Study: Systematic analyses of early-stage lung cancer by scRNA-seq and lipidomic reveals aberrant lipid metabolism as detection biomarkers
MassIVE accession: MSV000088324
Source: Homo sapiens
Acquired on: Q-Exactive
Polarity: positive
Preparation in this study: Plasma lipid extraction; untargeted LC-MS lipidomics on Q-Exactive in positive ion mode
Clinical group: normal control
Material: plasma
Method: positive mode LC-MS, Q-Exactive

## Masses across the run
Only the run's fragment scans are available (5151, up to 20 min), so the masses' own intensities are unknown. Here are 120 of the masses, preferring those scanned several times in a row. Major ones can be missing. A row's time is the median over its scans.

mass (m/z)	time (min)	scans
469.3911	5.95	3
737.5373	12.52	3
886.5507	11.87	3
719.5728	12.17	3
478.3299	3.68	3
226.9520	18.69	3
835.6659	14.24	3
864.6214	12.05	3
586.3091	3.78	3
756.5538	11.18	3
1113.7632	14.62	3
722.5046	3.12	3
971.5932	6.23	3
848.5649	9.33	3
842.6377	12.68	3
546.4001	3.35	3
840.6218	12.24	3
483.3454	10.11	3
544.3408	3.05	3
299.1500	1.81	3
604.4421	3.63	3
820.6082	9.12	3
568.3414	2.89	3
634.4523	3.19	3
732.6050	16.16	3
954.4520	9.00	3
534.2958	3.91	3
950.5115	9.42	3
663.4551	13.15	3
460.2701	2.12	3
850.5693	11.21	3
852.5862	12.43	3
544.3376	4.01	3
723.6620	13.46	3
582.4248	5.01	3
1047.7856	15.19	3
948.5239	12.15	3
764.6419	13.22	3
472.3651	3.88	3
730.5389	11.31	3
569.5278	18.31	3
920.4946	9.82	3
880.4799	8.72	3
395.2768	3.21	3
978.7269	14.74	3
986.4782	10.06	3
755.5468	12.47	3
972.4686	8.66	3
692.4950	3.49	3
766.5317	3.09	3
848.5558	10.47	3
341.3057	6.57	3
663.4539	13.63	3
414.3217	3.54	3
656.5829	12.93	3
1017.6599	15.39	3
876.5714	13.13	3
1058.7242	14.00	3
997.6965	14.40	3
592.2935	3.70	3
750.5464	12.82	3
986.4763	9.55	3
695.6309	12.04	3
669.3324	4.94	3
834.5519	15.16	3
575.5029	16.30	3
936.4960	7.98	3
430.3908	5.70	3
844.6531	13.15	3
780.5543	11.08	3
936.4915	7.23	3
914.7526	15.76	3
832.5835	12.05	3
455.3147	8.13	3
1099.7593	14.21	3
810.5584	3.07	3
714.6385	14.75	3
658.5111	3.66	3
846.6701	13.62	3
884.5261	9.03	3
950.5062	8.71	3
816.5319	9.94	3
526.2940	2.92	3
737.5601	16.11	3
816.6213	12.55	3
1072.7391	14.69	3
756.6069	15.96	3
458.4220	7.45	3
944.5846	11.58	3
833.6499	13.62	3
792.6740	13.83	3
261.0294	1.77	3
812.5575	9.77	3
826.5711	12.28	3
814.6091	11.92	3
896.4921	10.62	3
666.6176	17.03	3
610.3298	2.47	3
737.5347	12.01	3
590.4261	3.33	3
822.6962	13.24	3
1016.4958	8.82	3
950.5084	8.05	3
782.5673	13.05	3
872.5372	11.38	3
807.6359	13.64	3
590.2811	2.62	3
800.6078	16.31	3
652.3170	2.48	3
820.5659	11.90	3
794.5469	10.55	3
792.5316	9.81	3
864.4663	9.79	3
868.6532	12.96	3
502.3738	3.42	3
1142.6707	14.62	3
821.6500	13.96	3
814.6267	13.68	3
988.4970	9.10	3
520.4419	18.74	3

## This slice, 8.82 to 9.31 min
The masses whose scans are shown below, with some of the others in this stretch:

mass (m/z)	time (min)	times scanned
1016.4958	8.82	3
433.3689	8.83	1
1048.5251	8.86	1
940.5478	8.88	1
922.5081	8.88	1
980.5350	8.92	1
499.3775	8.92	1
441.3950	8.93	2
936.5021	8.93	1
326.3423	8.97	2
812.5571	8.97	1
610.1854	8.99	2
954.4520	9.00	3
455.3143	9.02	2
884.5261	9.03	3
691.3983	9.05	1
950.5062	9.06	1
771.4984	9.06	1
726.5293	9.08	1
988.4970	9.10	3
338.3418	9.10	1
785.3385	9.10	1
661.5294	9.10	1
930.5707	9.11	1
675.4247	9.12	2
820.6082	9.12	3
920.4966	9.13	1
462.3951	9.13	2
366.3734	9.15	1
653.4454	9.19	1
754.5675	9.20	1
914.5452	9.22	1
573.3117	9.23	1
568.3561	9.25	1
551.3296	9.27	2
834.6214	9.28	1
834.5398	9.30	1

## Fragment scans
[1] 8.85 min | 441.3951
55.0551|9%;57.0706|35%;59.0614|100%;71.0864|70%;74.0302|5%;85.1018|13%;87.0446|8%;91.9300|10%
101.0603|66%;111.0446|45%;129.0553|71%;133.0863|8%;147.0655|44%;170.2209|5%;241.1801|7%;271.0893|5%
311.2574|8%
Ion C27H53O4+, likely [M+H]+ of C27H52O4; structure open. (p = 0.89). Likely class: Fatty Acyls.
Possible structures for C27H52O4 [M+H]+ (probability):
CCCCCCCCCCCCCOC(=O)CCCCC(=O)OCCCCCCCC (in silico) (0.14)
other (0.86)
Fragment ions:
m/z 55.0551 C4H7+
m/z 57.0706 C4H9+
m/z 71.0864 C5H11+
m/z 85.1018 C6H13+
m/z 87.0446 C4H7O2+
m/z 101.0603 C5H9O2+
m/z 111.0446 C6H7O2+
m/z 129.0553 C6H9O3+
m/z 147.0655 C6H11O4+
m/z 241.1801 C14H25O3+

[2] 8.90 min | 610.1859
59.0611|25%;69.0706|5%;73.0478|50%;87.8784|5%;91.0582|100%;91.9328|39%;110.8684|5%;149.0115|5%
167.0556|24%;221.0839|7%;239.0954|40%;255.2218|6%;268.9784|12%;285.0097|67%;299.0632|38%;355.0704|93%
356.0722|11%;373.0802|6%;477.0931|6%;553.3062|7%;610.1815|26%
Likely siloxane background ion. (p = 0.95)

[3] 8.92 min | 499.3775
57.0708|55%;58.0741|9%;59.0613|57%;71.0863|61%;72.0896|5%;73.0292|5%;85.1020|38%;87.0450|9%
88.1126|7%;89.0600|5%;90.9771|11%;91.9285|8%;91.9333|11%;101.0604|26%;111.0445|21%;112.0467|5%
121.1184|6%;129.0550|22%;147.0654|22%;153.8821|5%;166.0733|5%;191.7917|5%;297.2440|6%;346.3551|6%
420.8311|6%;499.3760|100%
Small ions: 89.0600 C4H9O2+, 88.1126 C5H14N+, 87.0450 C4H7O2+, 85.1020 C6H13+, 73.0292 C3H5O2+, 71.0863 C5H11+, 59.0613 C2H7N2+, 57.0708 C4H9+.

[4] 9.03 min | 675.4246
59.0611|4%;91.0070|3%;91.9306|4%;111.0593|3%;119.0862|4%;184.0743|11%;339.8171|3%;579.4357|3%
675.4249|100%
Small ions: 119.0862 C9H11+, 59.0611 C2H7N2+.

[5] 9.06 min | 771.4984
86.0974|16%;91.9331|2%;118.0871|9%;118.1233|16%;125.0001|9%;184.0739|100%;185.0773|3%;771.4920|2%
Small ions: 118.1233 C6H16NO+, 118.0871 C5H12NO2+, 86.0974 C5H12N+.

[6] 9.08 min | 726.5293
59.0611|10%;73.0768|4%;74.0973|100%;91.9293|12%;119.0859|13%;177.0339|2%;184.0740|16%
Small ions: 119.0859 C9H11+, 74.0973 C4H12N+, 59.0611 C2H7N2+.

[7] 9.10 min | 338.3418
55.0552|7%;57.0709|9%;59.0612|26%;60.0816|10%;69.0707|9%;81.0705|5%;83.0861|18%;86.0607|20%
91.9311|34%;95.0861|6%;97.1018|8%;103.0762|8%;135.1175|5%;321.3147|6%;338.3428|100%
Ion C22H44NO+, likely [M+H]+ of C22H43NO; structure open. (p = 0.77).
Fragment ions:
m/z 55.0552 C4H7+
m/z 57.0709 C4H9+
m/z 60.0816 C3H10N+
m/z 69.0707 C5H9+
m/z 81.0705 C6H9+
m/z 83.0861 C6H11+
m/z 86.0607 C4H8NO+
m/z 95.0861 C7H11+
m/z 97.1018 C7H13+
m/z 135.1175 C10H15+
m/z 321.3147 C22H41O+ (loss of NH3)
m/z 338.3428 C22H44NO+ (precursor)

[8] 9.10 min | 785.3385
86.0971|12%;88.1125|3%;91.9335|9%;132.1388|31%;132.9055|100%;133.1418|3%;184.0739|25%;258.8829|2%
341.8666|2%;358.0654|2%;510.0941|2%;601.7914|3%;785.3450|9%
Small ions: 132.1388 C7H18NO+, 86.0971 C5H12N+.

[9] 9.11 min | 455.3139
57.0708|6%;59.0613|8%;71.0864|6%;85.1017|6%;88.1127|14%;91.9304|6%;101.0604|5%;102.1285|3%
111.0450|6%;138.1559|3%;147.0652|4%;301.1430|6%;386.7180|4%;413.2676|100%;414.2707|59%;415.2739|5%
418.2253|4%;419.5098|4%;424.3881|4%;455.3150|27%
Best ion formula, uncertain: C27H44NaO4+. (p = 0.58).
Possible structures for C27H44O4 [M+Na]+ (probability):
1-O-hexadecyl 2-O-propan-2-yl benzene-1,2-dicarboxylate, CCCCCCCCCCCCCCCCOC(=O)c1ccccc1C(=O)OC(C)C (0.29)
other (0.71)
Fragment ions:
m/z 57.0708 C4H9+
m/z 71.0864 C5H11+
m/z 85.1017 C6H13+
m/z 101.0604 C5H9O2+
m/z 111.0450 C6H7O2+
m/z 301.1430 C16H22NaO4+ (loss of C11H22)
m/z 413.2676 C24H38NaO4+ (loss of C3H6)
m/z 455.3150 C27H44NaO4+ (precursor)

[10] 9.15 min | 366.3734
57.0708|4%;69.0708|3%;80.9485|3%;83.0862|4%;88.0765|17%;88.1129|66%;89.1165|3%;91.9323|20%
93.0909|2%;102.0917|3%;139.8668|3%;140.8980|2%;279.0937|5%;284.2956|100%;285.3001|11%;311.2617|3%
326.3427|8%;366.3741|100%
Ion C24H48NO+, likely [M+H]+ of C24H47NO; structure open. (p = 0.74).
Fragment ions:
m/z 83.0862 C6H11+
m/z 88.0765 C4H10NO+
m/z 88.1129 C5H14N+
m/z 284.2956 C18H38NO+ (loss of C6H10)
m/z 326.3427 C21H44NO+ (loss of C3H4)
m/z 366.3741 C24H48NO+ (precursor)

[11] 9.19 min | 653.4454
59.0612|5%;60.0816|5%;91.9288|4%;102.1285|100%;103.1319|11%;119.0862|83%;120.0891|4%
Small ions: 119.0862 C9H11+, 102.1285 C6H16N+.

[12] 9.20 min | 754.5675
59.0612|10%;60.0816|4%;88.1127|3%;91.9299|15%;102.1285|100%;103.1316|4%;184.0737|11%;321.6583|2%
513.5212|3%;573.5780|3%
Small ions: 102.1285 C6H16N+, 59.0612 C2H7N2+.

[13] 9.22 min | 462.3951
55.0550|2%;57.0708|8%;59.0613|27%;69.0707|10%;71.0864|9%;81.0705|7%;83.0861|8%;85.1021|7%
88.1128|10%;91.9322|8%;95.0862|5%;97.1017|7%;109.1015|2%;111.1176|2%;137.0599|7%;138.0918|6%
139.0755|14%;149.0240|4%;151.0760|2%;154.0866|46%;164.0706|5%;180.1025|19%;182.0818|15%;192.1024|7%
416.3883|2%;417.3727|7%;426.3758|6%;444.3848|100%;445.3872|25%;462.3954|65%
Composition C29H52NO3+; not identified further. This scan alone may not settle the call. (p = 0.90).
Fragment ions:
m/z 57.0708 C4H9+
m/z 69.0707 C5H9+
m/z 71.0864 C5H11+
m/z 81.0705 C6H9+
m/z 83.0861 C6H11+
m/z 85.1021 C6H13+
m/z 88.1128 C5H14N+
m/z 95.0862 C7H11+
m/z 97.1017 C7H13+
m/z 137.0599 C8H9O2+
m/z 138.0918 C8H12NO+
m/z 139.0755 C8H11O2+
m/z 154.0866 C8H12NO2+
m/z 164.0706 C9H10NO2+
m/z 180.1025 C10H14NO2+
m/z 182.0818 C9H12NO3+
m/z 192.1024 C11H14NO2+
m/z 417.3727 C28H49O2+ (loss of CH3NO)
m/z 426.3758 C29H48NO+ (loss of 2 H2O)
m/z 444.3848 C29H50NO2+ (loss of H2O)
m/z 462.3954 C29H52NO3+ (precursor)

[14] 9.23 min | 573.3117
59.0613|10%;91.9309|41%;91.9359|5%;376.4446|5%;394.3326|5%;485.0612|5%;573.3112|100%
Best ion formula, uncertain: C34H47NaO4P+. Another ion of the same compound would help confirm this.

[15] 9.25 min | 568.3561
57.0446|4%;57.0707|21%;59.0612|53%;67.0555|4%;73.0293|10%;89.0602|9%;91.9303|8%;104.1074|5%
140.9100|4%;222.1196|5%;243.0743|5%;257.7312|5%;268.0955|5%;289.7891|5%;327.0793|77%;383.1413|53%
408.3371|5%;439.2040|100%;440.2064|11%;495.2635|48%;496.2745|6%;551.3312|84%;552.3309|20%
Ion C34H51NO4P+, likely [M+NH4]+ of C34H47O4P; structure open. (p = 0.89). Likely class: Organic phosphoric acids and derivatives.
Possible structures for C34H47O4P [M+NH4]+ (probability):
bis(2,4-ditert-butylphenyl) phenyl phosphate, CC(C)(C)c1ccc(OP(=O)(Oc2ccccc2)Oc2ccc(C(C)(C)C)cc2C(C)(C)C)c(C(C)(C)C)c1 (0.44)
CC(C)(C)c1ccc(OP(=O)(Oc2ccc(C(C)(C)C)cc2)Oc2ccc(C(C)(C)C)cc2C(C)(C)C)cc1 (in silico) (0.04)
other (0.52)
Fragment ions:
m/z 57.0707 C4H9+
m/z 67.0555 C5H7+
m/z 327.0793 C18H16O4P+
m/z 383.1413 C22H24O4P+ (loss of C12H27N)
m/z 439.2040 C26H32O4P+ (loss of C8H19N)
m/z 551.3312 C34H48O4P+ (loss of NH3)
m/z 552.3309 C33H47NO4P+ (loss of CH4)

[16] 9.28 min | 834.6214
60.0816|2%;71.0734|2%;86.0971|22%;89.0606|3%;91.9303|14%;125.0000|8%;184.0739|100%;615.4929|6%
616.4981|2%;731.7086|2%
Ion C45H89NO10P+, likely [M+H]+ of C45H88NO10P; structure open. (p = 0.80). Likely class: Glycerophospholipids.
Fragment ions:
m/z 86.0971 C5H12N+
m/z 125.0000 C2H6O4P+
m/z 184.0739 C5H15NO4P+

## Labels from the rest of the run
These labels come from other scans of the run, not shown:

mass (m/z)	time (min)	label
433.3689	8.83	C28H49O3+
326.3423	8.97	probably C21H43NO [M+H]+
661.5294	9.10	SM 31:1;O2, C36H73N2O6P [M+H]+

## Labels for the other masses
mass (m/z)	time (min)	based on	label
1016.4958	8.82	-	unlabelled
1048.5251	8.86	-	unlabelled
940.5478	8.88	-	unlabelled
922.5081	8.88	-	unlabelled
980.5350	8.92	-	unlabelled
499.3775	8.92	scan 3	unlabelled
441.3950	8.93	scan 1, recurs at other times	probably C27H52O4 [M+H]+ (perhaps background, or a peak's tail)
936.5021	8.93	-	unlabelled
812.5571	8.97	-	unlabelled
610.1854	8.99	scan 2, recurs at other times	probably a siloxane background ion (perhaps background, or a peak's tail)
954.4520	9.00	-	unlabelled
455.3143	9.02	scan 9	tentatively C27H44NaO4+
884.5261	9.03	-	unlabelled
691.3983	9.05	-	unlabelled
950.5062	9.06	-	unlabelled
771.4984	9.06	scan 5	unlabelled
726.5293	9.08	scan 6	unlabelled
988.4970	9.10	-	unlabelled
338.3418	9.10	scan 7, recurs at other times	probably C22H43NO [M+H]+ (perhaps background, or a peak's tail)
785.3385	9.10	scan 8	unlabelled
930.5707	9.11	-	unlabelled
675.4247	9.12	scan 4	unlabelled
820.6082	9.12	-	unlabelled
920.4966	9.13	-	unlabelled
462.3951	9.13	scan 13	probably C29H52NO3+
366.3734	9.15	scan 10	probably C24H47NO [M+H]+
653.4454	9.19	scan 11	unlabelled
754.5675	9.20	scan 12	unlabelled
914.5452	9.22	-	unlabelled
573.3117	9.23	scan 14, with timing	probably [M+Na]+ of the molecule that gives 568.3561 (C34H47O4P)
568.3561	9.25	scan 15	probably C34H47O4P [M+NH4]+
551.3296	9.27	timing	probably [M+H]+ of the molecule that gives 568.3561 (C34H47O4P)
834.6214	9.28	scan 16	probably C45H88NO10P [M+H]+
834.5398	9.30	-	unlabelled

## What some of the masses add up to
- At 9.25 min, 3 masses probably come from one molecule, C34H47O4P: 568.3561 [M+NH4]+, 551.3296 [M+H]+ and 573.3117 [M+Na]+.